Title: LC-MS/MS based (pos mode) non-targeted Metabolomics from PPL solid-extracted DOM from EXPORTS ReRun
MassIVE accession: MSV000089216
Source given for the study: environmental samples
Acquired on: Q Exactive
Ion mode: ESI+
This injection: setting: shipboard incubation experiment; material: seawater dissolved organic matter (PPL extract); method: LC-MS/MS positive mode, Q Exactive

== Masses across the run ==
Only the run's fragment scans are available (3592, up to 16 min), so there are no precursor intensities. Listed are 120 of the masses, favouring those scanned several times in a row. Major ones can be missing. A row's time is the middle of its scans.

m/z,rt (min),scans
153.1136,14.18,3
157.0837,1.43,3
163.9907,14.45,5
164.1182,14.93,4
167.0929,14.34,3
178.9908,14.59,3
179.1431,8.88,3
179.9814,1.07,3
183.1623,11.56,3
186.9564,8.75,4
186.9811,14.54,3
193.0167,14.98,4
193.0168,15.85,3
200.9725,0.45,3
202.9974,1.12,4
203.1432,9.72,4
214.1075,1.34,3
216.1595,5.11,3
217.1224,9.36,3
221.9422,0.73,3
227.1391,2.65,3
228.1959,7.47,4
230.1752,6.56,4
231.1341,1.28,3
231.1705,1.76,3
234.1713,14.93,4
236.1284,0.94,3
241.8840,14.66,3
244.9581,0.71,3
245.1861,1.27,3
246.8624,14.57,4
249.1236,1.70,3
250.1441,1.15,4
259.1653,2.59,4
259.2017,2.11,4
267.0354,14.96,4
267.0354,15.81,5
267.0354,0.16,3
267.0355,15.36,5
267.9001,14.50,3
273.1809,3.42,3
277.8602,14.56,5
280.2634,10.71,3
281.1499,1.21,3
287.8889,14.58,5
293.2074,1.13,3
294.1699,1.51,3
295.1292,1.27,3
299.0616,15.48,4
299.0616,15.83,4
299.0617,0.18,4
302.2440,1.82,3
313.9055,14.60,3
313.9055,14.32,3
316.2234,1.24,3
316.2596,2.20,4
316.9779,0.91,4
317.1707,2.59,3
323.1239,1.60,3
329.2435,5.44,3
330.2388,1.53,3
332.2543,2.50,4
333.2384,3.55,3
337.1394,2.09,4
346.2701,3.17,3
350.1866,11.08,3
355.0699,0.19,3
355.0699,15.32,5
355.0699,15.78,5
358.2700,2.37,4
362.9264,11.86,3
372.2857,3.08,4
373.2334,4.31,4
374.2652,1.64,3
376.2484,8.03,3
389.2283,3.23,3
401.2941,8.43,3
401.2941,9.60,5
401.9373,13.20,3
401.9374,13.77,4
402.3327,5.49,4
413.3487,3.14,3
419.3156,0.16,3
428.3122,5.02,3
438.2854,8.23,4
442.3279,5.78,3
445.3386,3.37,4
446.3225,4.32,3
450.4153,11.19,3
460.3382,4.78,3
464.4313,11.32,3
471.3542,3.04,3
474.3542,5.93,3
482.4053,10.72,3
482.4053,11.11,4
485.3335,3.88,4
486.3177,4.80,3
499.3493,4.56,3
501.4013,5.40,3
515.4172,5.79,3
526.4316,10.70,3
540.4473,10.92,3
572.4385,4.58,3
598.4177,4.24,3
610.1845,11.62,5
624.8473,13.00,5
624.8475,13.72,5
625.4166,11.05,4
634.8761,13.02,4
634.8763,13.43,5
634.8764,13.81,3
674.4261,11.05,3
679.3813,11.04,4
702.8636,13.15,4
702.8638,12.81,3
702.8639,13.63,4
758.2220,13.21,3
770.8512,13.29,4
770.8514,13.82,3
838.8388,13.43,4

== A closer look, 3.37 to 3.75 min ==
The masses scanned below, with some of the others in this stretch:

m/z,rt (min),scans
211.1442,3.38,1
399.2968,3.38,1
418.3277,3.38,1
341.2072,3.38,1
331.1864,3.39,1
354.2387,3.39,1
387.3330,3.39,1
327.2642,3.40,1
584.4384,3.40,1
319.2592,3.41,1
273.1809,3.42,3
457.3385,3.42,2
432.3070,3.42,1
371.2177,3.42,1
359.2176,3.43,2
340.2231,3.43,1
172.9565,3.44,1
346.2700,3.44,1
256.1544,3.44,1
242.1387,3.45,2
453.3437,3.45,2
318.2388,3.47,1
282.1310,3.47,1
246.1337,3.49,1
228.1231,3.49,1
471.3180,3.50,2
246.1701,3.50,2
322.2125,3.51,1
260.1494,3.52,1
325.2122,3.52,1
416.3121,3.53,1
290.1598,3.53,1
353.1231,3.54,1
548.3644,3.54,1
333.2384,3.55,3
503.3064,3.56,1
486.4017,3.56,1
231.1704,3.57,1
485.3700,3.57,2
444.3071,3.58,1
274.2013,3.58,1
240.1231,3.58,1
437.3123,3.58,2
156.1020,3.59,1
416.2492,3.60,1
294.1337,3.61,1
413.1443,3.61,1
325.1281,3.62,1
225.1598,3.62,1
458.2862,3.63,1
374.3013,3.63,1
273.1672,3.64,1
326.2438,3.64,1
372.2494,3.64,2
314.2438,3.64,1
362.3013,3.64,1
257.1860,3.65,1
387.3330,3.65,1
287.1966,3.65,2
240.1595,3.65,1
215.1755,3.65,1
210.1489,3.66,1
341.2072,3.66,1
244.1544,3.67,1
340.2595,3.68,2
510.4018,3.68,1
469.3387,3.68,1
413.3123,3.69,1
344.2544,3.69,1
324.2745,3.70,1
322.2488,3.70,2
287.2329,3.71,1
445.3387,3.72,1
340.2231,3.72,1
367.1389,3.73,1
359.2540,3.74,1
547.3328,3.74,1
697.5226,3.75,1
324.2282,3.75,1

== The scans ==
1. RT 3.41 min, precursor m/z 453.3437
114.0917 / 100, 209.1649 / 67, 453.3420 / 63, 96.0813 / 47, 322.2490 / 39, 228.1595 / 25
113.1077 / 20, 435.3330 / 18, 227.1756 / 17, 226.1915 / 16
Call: Ion formula C24H45N4O4+; adduct and structure open. Class: Lactams.
Annotated peaks:
- m/z 96.0813 C6H10N+
- m/z 113.1077 C6H13N2+
- m/z 114.0917 C6H12NO+
- m/z 209.1649 C12H21N2O+
- m/z 226.1915 C12H24N3O+
- m/z 227.1756 C12H23N2O2+
- m/z 228.1595 C12H22NO3+
- m/z 322.2490 C18H32N3O2+
- m/z 435.3330 C24H43N4O3+ loss of H2O
- m/z 453.3420 C24H45N4O4+ (precursor)

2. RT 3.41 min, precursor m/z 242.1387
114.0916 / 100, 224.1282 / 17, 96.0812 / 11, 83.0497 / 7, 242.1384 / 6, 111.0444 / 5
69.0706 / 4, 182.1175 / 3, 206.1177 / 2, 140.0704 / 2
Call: Ion formula C12H20NO4+; adduct and structure open. Class: Fatty Acyls.
Annotated peaks:
- m/z 69.0706 C5H9+
- m/z 83.0497 C5H7O+
- m/z 96.0812 C6H10N+
- m/z 111.0444 C6H7O2+
- m/z 114.0916 C6H12NO+
- m/z 224.1282 C12H18NO3+ loss of H2O
- m/z 242.1384 C12H20NO4+ (precursor)

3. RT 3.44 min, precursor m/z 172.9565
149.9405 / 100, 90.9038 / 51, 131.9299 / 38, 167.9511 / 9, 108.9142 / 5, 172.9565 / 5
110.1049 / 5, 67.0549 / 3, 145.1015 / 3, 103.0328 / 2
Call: Likely inorganic or metal-containing ion.

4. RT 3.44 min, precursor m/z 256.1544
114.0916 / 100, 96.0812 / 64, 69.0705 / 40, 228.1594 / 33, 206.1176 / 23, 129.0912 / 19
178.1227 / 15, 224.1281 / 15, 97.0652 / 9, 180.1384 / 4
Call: Ion formula C13H22NO4+; adduct and structure open. Class: Fatty Acyls.
Annotated peaks:
- m/z 69.0705 C5H9+
- m/z 96.0812 C6H10N+
- m/z 97.0652 C6H9O+
- m/z 114.0916 C6H12NO+
- m/z 129.0912 C7H13O2+
- m/z 178.1227 C11H16NO+ loss of C2H6O3
- m/z 180.1384 C11H18NO+ loss of C2H4O3
- m/z 206.1176 C12H16NO2+
- m/z 224.1281 C12H18NO3+ loss of CH4O
- m/z 228.1594 C12H22NO3+ loss of CO

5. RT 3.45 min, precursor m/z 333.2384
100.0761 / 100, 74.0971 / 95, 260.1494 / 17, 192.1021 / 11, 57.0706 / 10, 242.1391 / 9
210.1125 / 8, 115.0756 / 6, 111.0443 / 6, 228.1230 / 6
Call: Best ion formula, uncertain: C16H33N2O5+.
Annotated peaks:
- m/z 57.0706 C4H9+
- m/z 74.0971 C4H12N+
- m/z 100.0761 C5H10NO+
- m/z 111.0443 C6H7O2+
- m/z 115.0756 C6H11O2+
- m/z 260.1494 C12H22NO5+ loss of C4H11N

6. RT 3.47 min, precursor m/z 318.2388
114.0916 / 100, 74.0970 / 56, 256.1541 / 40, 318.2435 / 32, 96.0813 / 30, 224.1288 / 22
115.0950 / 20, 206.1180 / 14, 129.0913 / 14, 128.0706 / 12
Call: Small ions: 129.0913 C7H13O2+, 128.0706 C6H10NO2+, 114.0916 C6H12NO+, 96.0813 C6H10N+, 74.0970 C4H12N+.

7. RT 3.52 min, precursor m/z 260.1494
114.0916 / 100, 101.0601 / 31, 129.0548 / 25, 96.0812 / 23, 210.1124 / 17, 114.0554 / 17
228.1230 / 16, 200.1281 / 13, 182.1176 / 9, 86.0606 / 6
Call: Ion C12H22NO5+, likely [M+H]+ of C12H21NO5; structure open. Class: Fatty Acyls.
Annotated peaks:
- m/z 86.0606 C4H8NO+
- m/z 96.0812 C6H10N+
- m/z 101.0601 C5H9O2+
- m/z 114.0554 C5H8NO2+
- m/z 114.0916 C6H12NO+
- m/z 129.0548 C6H9O3+
- m/z 182.1176 C10H16NO2+ loss of C2H6O3
- m/z 200.1281 C10H18NO3+ loss of C2H4O2
- m/z 210.1124 C11H16NO3+
- m/z 228.1230 C11H18NO4+ loss of CH4O

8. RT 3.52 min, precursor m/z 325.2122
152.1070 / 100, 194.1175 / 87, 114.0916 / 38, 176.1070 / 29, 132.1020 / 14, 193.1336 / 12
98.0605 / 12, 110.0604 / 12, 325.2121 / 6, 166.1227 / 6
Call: Ion formula C17H29N2O4+; adduct and structure open.
Annotated peaks:
- m/z 98.0605 C5H8NO+
- m/z 110.0604 C6H8NO+
- m/z 114.0916 C6H12NO+
- m/z 132.1020 C6H14NO2+
- m/z 152.1070 C9H14NO+
- m/z 166.1227 C10H16NO+
- m/z 176.1070 C11H14NO+
- m/z 193.1336 C11H17N2O+
- m/z 194.1175 C11H16NO2+
- m/z 325.2121 C17H29N2O4+ (precursor)

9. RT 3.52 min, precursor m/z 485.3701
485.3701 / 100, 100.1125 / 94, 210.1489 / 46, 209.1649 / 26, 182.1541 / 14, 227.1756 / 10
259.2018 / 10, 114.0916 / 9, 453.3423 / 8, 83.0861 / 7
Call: Ion C25H49N4O5+, likely [M+H]+ of C25H48N4O5; structure open.
Annotated peaks:
- m/z 83.0861 C6H11+
- m/z 100.1125 C6H14N+
- m/z 114.0916 C6H12NO+
- m/z 182.1541 C11H20NO+
- m/z 209.1649 C12H21N2O+
- m/z 210.1489 C12H20NO2+
- m/z 227.1756 C12H23N2O2+
- m/z 259.2018 C13H27N2O3+
- m/z 485.3701 C25H49N4O5+ (precursor)

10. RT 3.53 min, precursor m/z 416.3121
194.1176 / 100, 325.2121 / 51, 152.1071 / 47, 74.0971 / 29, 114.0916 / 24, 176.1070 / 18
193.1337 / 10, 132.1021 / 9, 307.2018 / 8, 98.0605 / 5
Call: Candidate ion formulas, none certain: C21H42N3O5+, score 0.45. Small ions: 152.1071 C9H14NO+, 132.1021 C6H14NO2+, 114.0916 C6H12NO+, 74.0971 C4H12N+.

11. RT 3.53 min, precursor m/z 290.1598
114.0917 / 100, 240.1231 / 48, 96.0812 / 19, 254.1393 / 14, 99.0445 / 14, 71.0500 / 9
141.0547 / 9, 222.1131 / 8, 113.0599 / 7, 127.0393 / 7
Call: Ion C13H24NO6+, likely [M+H]+ of C13H23NO6; structure open.
Annotated peaks:
- m/z 71.0500 C4H7O+
- m/z 96.0812 C6H10N+
- m/z 99.0445 C5H7O2+
- m/z 113.0599 C6H9O2+
- m/z 114.0917 C6H12NO+
- m/z 127.0393 C6H7O3+
- m/z 141.0547 C7H9O3+
- m/z 222.1131 C12H16NO3+
- m/z 240.1231 C12H18NO4+
- m/z 254.1393 C13H20NO4+ loss of 2 H2O

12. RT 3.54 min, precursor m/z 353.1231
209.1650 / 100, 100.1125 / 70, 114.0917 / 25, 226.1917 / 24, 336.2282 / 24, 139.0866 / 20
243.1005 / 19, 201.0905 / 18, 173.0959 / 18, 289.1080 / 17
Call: Ion formula C17H21O8+; adduct and structure open. A better scan would help confirm this.

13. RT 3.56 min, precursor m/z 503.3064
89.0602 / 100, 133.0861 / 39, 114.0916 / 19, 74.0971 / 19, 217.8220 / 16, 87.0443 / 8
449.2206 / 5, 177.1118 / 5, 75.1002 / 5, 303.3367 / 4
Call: [M+H]+ of C22H46O12, probably undecaethylene glycol, OCCOCCOCCOCCOCCOCCOCCOCCOCCOCCOCCO. Class: Organooxygen compounds.
Annotated peaks:
- m/z 87.0443 C4H7O2+
- m/z 89.0602 C4H9O2+
- m/z 133.0861 C6H13O3+
- m/z 177.1118 C8H17O4+
Possible structures for C22H46O12 [M+H]+ (probability):
- undecaethylene glycol, OCCOCCOCCOCCOCCOCCOCCOCCOCCOCCOCCO (0.83)
- something else (0.17)

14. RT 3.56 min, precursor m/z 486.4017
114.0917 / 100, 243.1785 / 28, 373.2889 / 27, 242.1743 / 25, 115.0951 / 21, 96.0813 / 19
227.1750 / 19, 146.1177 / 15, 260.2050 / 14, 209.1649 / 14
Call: Small ions: 146.1177 C7H16NO2+, 114.0917 C6H12NO+, 96.0813 C6H10N+.

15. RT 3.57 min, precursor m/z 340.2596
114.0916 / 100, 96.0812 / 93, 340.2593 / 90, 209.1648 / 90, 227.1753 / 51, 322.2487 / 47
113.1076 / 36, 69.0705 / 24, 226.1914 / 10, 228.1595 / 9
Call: [M+H]+ of C18H33N3O3, probably O=C1CCCCCNC(=O)CCCCCNC(=O)CCCCCN1. Class: Lactams.
Annotated peaks:
- m/z 69.0705 C5H9+
- m/z 96.0812 C6H10N+
- m/z 113.1076 C6H13N2+
- m/z 114.0916 C6H12NO+
- m/z 209.1648 C12H21N2O+
- m/z 226.1914 C12H24N3O+
- m/z 227.1753 C12H23N2O2+
- m/z 228.1595 C12H22NO3+
- m/z 322.2487 C18H32N3O2+ loss of H2O
- m/z 340.2593 C18H34N3O3+ (precursor)
Possible structures for C18H33N3O3 [M+H]+ (probability):
- O=C1CCCCCNC(=O)CCCCCNC(=O)CCCCCN1 (0.75)
- something else (0.25)

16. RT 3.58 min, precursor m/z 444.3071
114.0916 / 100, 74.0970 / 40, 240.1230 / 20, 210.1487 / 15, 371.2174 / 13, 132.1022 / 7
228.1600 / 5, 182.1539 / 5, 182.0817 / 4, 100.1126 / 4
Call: Ion C22H42N3O6+, likely [M+H]+ of C22H41N3O6; structure open. A better scan would help confirm this.
Annotated peaks:
- m/z 74.0970 C4H12N+
- m/z 114.0916 C6H12NO+
- m/z 132.1022 C6H14NO2+
- m/z 182.0817 C9H12NO3+
- m/z 182.1539 C11H20NO+
- m/z 210.1487 C12H20NO2+
- m/z 228.1600 C12H22NO3+
- m/z 240.1230 C12H18NO4+
- m/z 371.2174 C18H31N2O6+ loss of C4H11N

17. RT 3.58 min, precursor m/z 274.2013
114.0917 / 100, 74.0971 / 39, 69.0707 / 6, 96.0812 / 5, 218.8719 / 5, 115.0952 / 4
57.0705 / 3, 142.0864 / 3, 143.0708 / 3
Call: Ion formula C14H28NO4+; adduct and structure open.
Annotated peaks:
- m/z 69.0707 C5H9+
- m/z 74.0971 C4H12N+
- m/z 96.0812 C6H10N+
- m/z 114.0917 C6H12NO+

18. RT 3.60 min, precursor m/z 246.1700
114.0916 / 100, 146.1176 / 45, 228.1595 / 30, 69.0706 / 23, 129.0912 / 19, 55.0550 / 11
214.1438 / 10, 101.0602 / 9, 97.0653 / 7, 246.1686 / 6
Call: Ion formula C12H24NO4+; adduct and structure open.
Annotated peaks:
- m/z 55.0550 C4H7+
- m/z 69.0706 C5H9+
- m/z 97.0653 C6H9O+
- m/z 101.0602 C5H9O2+
- m/z 114.0916 C6H12NO+
- m/z 129.0912 C7H13O2+
- m/z 146.1176 C7H16NO2+
- m/z 214.1438 C11H20NO3+ loss of CH4O
- m/z 228.1595 C12H22NO3+ loss of H2O
- m/z 246.1686 C12H24NO4+ (precursor)

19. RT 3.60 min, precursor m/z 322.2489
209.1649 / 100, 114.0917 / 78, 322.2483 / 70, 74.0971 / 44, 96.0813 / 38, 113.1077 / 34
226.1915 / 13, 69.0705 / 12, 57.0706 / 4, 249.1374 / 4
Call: Best ion formula, uncertain: C18H32N3O2+. A better scan would help confirm this.
Annotated peaks:
- m/z 69.0705 C5H9+
- m/z 74.0971 C4H12N+
- m/z 96.0813 C6H10N+
- m/z 113.1077 C6H13N2+
- m/z 114.0917 C6H12NO+
- m/z 209.1649 C12H21N2O+
- m/z 226.1915 C12H24N3O+ loss of C6H8O
- m/z 322.2483 C18H32N3O2+ (precursor)

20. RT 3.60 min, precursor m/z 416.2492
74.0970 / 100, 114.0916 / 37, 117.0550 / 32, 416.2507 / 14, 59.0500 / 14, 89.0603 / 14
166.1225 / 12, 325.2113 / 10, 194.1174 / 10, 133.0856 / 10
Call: Ion formula C17H38NO10+; adduct and structure open. Class: Carboxylic acids and derivatives. A better scan would help confirm this.
Annotated peaks:
- m/z 59.0500 C3H7O+
- m/z 89.0603 C4H9O2+
- m/z 117.0550 C5H9O3+
- m/z 133.0856 C6H13O3+
- m/z 166.1225 C10H16NO+
- m/z 194.1174 C11H16NO2+
- m/z 416.2507 C17H38NO10+ (precursor)

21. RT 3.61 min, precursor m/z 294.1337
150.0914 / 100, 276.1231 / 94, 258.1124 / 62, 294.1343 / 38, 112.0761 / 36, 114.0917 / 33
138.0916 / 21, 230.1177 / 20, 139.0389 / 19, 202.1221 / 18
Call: Ion C15H20NO5+, likely [M+H]+ of C15H19NO5; structure open.
Annotated peaks:
- m/z 112.0761 C6H10NO+
- m/z 114.0917 C6H12NO+
- m/z 138.0916 C8H12NO+
- m/z 139.0389 C7H7O3+
- m/z 150.0914 C9H12NO+
- m/z 230.1177 C14H16NO2+ loss of CH2O2 + H2O
- m/z 258.1124 C15H16NO3+ loss of 2 H2O
- m/z 276.1231 C15H18NO4+ loss of H2O
- m/z 294.1343 C15H20NO5+ (precursor)

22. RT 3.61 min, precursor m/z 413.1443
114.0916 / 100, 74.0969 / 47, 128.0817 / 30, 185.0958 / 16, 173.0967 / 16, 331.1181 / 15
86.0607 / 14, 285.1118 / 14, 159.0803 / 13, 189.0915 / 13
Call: Ion formula C19H25O10+; adduct and structure open. A better scan would help confirm this. Some main peaks are unassigned, so the spectrum may be mixed.

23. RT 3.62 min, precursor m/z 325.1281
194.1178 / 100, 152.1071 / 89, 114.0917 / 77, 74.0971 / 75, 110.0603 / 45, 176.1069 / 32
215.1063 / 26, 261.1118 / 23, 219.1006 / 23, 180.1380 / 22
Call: Ion C16H21O7+, likely [M+H]+ of C16H20O7; structure open.

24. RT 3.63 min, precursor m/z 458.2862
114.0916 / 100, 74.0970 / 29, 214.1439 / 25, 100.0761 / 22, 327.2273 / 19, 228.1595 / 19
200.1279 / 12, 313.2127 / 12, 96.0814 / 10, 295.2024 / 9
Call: Ion C22H40N3O7+, likely [M+H]+ of C22H39N3O7; structure open.
Annotated peaks:
- m/z 74.0970 C4H12N+
- m/z 96.0814 C6H10N+
- m/z 100.0761 C5H10NO+
- m/z 114.0916 C6H12NO+
- m/z 200.1279 C10H18NO3+
- m/z 214.1439 C11H20NO3+
- m/z 228.1595 C12H22NO3+
- m/z 295.2024 C16H27N2O3+
- m/z 313.2127 C16H29N2O4+

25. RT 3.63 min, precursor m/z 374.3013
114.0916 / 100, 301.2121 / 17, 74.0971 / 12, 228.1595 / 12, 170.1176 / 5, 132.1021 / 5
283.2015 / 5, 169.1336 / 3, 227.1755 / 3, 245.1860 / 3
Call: Candidate ion formulas, none certain: C19H40N3O4+, score 0.21. Small ions: 170.1176 C9H16NO2+, 132.1021 C6H14NO2+, 114.0916 C6H12NO+, 74.0971 C4H12N+.

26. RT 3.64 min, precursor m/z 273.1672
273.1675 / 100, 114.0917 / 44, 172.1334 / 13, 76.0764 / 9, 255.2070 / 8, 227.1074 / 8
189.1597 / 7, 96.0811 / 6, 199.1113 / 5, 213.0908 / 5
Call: Ion formula C12H26NaO5+; adduct and structure open. Another ion of the same compound would help confirm this.

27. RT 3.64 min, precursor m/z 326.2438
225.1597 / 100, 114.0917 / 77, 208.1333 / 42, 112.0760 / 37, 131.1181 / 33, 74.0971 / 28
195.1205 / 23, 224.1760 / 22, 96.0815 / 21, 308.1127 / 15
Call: Best ion formula, uncertain: C17H32N3O3+.
Annotated peaks:
- m/z 74.0971 C4H12N+
- m/z 96.0815 C6H10N+
- m/z 112.0760 C6H10NO+
- m/z 114.0917 C6H12NO+
- m/z 131.1181 C6H15N2O+
- m/z 208.1333 C12H18NO2+
- m/z 224.1760 C12H22N3O+
- m/z 225.1597 C12H21N2O2+

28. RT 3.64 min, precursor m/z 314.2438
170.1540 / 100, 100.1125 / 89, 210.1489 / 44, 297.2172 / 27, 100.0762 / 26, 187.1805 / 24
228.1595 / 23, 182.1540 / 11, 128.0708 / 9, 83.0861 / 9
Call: Ion formula C16H32N3O3+; adduct and structure open. Class: Fatty Acyls.
Annotated peaks:
- m/z 83.0861 C6H11+
- m/z 100.0762 C5H10NO+
- m/z 100.1125 C6H14N+
- m/z 128.0708 C6H10NO2+
- m/z 170.1540 C10H20NO+
- m/z 182.1540 C11H20NO+
- m/z 187.1805 C10H23N2O+
- m/z 210.1489 C12H20NO2+
- m/z 228.1595 C12H22NO3+ loss of C4H10N2
- m/z 297.2172 C16H29N2O3+ loss of NH3

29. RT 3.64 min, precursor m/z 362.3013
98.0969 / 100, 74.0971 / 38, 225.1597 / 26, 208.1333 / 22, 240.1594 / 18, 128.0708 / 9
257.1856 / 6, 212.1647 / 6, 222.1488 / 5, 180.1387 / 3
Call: Candidate ion formulas, none certain: C18H40N3O4+, score 0.25. Small ions: 128.0708 C6H10NO2+, 98.0969 C6H12N+, 74.0971 C4H12N+.

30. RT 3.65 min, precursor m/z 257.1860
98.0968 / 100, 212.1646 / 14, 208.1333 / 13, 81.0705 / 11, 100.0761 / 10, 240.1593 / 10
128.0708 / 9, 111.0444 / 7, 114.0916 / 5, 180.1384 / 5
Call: Ion C13H25N2O3+, likely [M+H]+ of C13H24N2O3; structure open.
Annotated peaks:
- m/z 81.0705 C6H9+
- m/z 98.0968 C6H12N+
- m/z 100.0761 C5H10NO+
- m/z 111.0444 C6H7O2+
- m/z 114.0916 C6H12NO+
- m/z 128.0708 C6H10NO2+
- m/z 180.1384 C11H18NO+ loss of C2H7NO2
- m/z 208.1333 C12H18NO2+
- m/z 212.1646 C12H22NO2+ loss of CH3NO
- m/z 240.1593 C13H22NO3+ loss of NH3

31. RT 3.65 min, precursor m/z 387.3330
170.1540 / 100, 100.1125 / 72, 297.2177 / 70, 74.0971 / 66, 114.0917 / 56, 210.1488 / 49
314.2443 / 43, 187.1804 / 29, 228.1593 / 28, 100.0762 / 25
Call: Candidate ion formulas, none certain: C20H43N4O3+, score 0.37. Small ions: 170.1540 C10H20NO+, 114.0917 C6H12NO+, 100.1125 C6H14N+, 100.0762 C5H10NO+, 74.0971 C4H12N+.

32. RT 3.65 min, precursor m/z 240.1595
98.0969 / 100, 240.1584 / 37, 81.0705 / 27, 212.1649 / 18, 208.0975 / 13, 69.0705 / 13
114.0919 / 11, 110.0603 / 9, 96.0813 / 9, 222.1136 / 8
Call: Appears at about the same time as scan 30, and together they fit one molecule, C13H24N2O3, as [M+H]+ there and [M+H-NH3]+ here. That would make the ion C13H22NO3+.
Annotated peaks:
- m/z 69.0705 C5H9+
- m/z 81.0705 C6H9+
- m/z 96.0813 C6H10N+
- m/z 98.0969 C6H12N+
- m/z 110.0603 C6H8NO+
- m/z 114.0919 C6H12NO+
- m/z 212.1649 C12H22NO2+ loss of CO
- m/z 240.1584 C13H22NO3+ (precursor)

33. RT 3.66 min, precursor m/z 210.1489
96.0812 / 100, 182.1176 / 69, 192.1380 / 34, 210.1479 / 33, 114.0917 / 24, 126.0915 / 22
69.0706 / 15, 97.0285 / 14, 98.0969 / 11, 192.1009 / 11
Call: Ion formula C12H20NO2+; adduct and structure open.
Annotated peaks:
- m/z 69.0706 C5H9+
- m/z 96.0812 C6H10N+
- m/z 97.0285 C5H5O2+
- m/z 98.0969 C6H12N+
- m/z 114.0917 C6H12NO+ loss of C6H8O
- m/z 126.0915 C7H12NO+ loss of C5H8O
- m/z 182.1176 C10H16NO2+ loss of C2H4
- m/z 192.1380 C12H18NO+ loss of H2O
- m/z 210.1479 C12H20NO2+ (precursor)

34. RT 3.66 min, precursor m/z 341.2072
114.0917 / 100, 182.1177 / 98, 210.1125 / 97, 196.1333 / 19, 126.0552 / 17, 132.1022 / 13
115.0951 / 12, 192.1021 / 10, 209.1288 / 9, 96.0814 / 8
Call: Ion C17H29N2O5+, likely [M+H]+ of C17H28N2O5; structure open.
Annotated peaks:
- m/z 96.0814 C6H10N+
- m/z 114.0917 C6H12NO+
- m/z 126.0552 C6H8NO2+
- m/z 132.1022 C6H14NO2+
- m/z 182.1177 C10H16NO2+
- m/z 192.1021 C11H14NO2+
- m/z 196.1333 C11H18NO2+
- m/z 209.1288 C11H17N2O2+
- m/z 210.1125 C11H16NO3+

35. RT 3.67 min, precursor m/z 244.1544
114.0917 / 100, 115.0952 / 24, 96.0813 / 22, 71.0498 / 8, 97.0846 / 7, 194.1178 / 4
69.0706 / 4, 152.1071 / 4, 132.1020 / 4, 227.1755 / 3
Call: Ion formula C12H22NO4+; adduct and structure open. Class: Fatty Acyls.
Annotated peaks:
- m/z 69.0706 C5H9+
- m/z 71.0498 C4H7O+
- m/z 96.0813 C6H10N+
- m/z 114.0917 C6H12NO+
- m/z 194.1178 C11H16NO2+

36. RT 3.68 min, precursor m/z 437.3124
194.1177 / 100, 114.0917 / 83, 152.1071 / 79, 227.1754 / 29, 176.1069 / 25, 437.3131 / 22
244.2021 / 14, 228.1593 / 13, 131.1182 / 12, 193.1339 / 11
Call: Best ion formula, uncertain: C23H41N4O4+.
Annotated peaks:
- m/z 114.0917 C6H12NO+
- m/z 131.1182 C6H15N2O+
- m/z 152.1071 C9H14NO+
- m/z 176.1069 C11H14NO+
- m/z 193.1339 C11H17N2O+
- m/z 194.1177 C11H16NO2+
- m/z 227.1754 C12H23N2O2+
- m/z 228.1593 C12H22NO3+
- m/z 244.2021 C12H26N3O2+
- m/z 437.3131 C23H41N4O4+ (precursor)

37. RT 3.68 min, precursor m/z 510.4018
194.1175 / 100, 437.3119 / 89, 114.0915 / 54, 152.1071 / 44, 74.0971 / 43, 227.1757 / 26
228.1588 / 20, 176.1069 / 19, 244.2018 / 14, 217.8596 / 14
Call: Small ions: 152.1071 C9H14NO+, 114.0915 C6H12NO+, 74.0971 C4H12N+.

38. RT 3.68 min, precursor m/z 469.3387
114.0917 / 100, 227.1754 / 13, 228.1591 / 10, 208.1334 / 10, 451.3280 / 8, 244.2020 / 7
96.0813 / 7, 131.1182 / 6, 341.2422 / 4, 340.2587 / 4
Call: Ion C24H45N4O5+, likely [M+H]+ of C24H44N4O5; structure open. Class: Fatty Acyls.
Annotated peaks:
- m/z 96.0813 C6H10N+
- m/z 114.0917 C6H12NO+
- m/z 131.1182 C6H15N2O+
- m/z 208.1334 C12H18NO2+
- m/z 227.1754 C12H23N2O2+
- m/z 228.1591 C12H22NO3+
- m/z 244.2020 C12H26N3O2+
- m/z 451.3280 C24H43N4O4+ loss of H2O
Possible structures for C24H44N4O5 [M+H]+ (probability):
- CC(=O)CCCC(=O)NCCCCCC(=O)NCCCCCC(=O)NCCCCCC(N)=O (in silico) (0.12)
- something else (0.88)

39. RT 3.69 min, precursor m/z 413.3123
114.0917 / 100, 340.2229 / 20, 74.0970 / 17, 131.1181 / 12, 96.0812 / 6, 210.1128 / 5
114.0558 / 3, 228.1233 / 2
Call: Best ion formula, uncertain: C21H41N4O4+. Another ion of the same compound would help confirm this.
Annotated peaks:
- m/z 74.0970 C4H12N+
- m/z 96.0812 C6H10N+
- m/z 114.0917 C6H12NO+
- m/z 131.1181 C6H15N2O+
- m/z 210.1128 C11H16NO3+
- m/z 340.2229 C17H30N3O4+ loss of C4H11N

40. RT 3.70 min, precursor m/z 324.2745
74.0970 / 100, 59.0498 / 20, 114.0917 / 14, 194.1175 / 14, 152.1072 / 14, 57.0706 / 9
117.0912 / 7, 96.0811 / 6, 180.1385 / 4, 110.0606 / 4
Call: Best ion formula, uncertain: C16H38NO5+.
Annotated peaks:
- m/z 57.0706 C4H9+
- m/z 59.0498 C3H7O+
- m/z 117.0912 C6H13O2+
- m/z 152.1072 C9H14NO+

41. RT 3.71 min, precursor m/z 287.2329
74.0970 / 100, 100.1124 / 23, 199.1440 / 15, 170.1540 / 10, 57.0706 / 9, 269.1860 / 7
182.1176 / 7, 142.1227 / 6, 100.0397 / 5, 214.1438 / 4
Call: Best ion formula, uncertain: C15H31N2O3+.
Annotated peaks:
- m/z 57.0706 C4H9+
- m/z 74.0970 C4H12N+
- m/z 100.0397 C4H6NO2+
- m/z 100.1124 C6H14N+
- m/z 142.1227 C8H16NO+
- m/z 170.1540 C10H20NO+
- m/z 199.1440 C10H19N2O2+ loss of C5H12O
- m/z 214.1438 C11H20NO3+ loss of C4H11N

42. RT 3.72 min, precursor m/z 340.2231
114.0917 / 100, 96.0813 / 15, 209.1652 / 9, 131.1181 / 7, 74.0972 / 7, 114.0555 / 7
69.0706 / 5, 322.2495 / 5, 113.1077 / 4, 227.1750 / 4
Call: Ion formula C17H30N3O4+; adduct and structure open.
Annotated peaks:
- m/z 69.0706 C5H9+
- m/z 74.0972 C4H12N+
- m/z 96.0813 C6H10N+
- m/z 113.1077 C6H13N2+
- m/z 114.0555 C5H8NO2+
- m/z 114.0917 C6H12NO+
- m/z 131.1181 C6H15N2O+
- m/z 209.1652 C12H21N2O+
- m/z 227.1750 C12H23N2O2+

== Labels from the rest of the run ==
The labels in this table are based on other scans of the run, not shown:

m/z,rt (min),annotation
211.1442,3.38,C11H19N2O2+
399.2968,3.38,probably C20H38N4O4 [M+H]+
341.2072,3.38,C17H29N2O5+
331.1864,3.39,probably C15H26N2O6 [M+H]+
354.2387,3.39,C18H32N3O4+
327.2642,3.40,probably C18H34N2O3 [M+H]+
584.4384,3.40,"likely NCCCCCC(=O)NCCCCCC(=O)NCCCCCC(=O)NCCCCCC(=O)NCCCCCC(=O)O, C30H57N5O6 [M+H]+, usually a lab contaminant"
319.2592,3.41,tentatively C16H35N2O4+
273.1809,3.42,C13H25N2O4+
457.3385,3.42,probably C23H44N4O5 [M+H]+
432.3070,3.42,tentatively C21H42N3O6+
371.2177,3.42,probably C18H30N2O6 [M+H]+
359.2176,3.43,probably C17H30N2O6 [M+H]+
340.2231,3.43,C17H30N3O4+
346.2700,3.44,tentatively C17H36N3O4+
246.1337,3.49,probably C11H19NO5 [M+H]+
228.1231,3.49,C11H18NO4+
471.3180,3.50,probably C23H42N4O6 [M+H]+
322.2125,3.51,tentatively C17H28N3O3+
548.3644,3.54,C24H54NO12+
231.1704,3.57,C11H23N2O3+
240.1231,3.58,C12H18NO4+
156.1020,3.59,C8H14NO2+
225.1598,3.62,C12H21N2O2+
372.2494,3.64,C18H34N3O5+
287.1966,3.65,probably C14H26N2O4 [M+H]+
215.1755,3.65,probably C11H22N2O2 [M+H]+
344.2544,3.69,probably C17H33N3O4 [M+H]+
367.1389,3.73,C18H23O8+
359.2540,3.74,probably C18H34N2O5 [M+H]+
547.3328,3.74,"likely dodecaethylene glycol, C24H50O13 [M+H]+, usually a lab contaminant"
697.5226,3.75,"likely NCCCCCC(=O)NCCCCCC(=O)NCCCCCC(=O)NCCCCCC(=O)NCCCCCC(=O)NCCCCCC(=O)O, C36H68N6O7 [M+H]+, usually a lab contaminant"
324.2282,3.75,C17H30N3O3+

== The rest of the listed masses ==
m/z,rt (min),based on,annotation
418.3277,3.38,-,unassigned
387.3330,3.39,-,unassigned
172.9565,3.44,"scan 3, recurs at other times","probably an inorganic or metal-containing ion (perhaps background, or a peak's tail)"
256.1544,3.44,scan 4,C13H22NO4+
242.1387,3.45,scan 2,C12H20NO4+
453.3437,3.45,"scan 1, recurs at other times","C24H45N4O4+ (perhaps background, or a peak's tail)"
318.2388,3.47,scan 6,unassigned
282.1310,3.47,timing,probably [M+Na]+ of the molecule that gives 260.1494 (C12H21NO5)
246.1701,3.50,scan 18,C12H24NO4+
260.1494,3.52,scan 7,probably C12H21NO5 [M+H]+
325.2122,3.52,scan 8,C17H29N2O4+
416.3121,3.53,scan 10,unassigned
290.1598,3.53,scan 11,probably C13H23NO6 [M+H]+
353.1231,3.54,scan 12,probably C17H21O8+
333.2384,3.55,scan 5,tentatively C16H33N2O5+
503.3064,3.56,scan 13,"likely undecaethylene glycol, C22H46O12 [M+H]+, usually a lab contaminant"
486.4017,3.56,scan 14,unassigned
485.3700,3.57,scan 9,probably C25H48N4O5 [M+H]+
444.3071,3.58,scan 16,probably C22H41N3O6 [M+H]+
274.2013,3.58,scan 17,C14H28NO4+
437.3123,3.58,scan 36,tentatively C23H41N4O4+
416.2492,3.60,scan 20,probably C17H38NO10+
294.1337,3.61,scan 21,probably C15H19NO5 [M+H]+
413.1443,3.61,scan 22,probably C19H25O10+ (the spectrum may be mixed)
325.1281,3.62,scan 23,probably C16H20O7 [M+H]+
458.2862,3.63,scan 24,probably C22H39N3O7 [M+H]+
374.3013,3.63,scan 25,unassigned
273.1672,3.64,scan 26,probably C12H26NaO5+
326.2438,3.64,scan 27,tentatively C17H32N3O3+
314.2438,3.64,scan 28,C16H32N3O3+
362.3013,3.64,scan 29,unassigned
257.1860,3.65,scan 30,probably C13H24N2O3 [M+H]+
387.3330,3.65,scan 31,unassigned
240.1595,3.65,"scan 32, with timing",probably [M+H-NH3]+ of the molecule that gives 257.1860 (C13H24N2O3)
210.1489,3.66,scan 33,C12H20NO2+
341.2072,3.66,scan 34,probably C17H28N2O5 [M+H]+
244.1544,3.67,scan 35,C12H22NO4+
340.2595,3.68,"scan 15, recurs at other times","likely O=C1CCCCCNC(=O)CCCCCNC(=O)CCCCCN1, C18H33N3O3 [M+H]+, usually a lab contaminant (perhaps background, or a peak's tail)"
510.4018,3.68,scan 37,unassigned
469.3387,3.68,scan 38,probably C24H44N4O5 [M+H]+
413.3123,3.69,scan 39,tentatively C21H41N4O4+
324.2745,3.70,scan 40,tentatively C16H38NO5+
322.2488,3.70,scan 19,tentatively C18H32N3O2+
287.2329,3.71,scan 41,tentatively C15H31N2O3+
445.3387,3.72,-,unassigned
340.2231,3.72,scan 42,C17H30N3O4+

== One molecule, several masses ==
- At 3.52 min, 2 masses probably come from one molecule, C12H21NO5: 260.1494 [M+H]+ and 282.1310 [M+Na]+.
- At 3.65 min, 2 masses probably come from one molecule, C13H24N2O3: 257.1860 [M+H]+ and 240.1595 [M+H-NH3]+.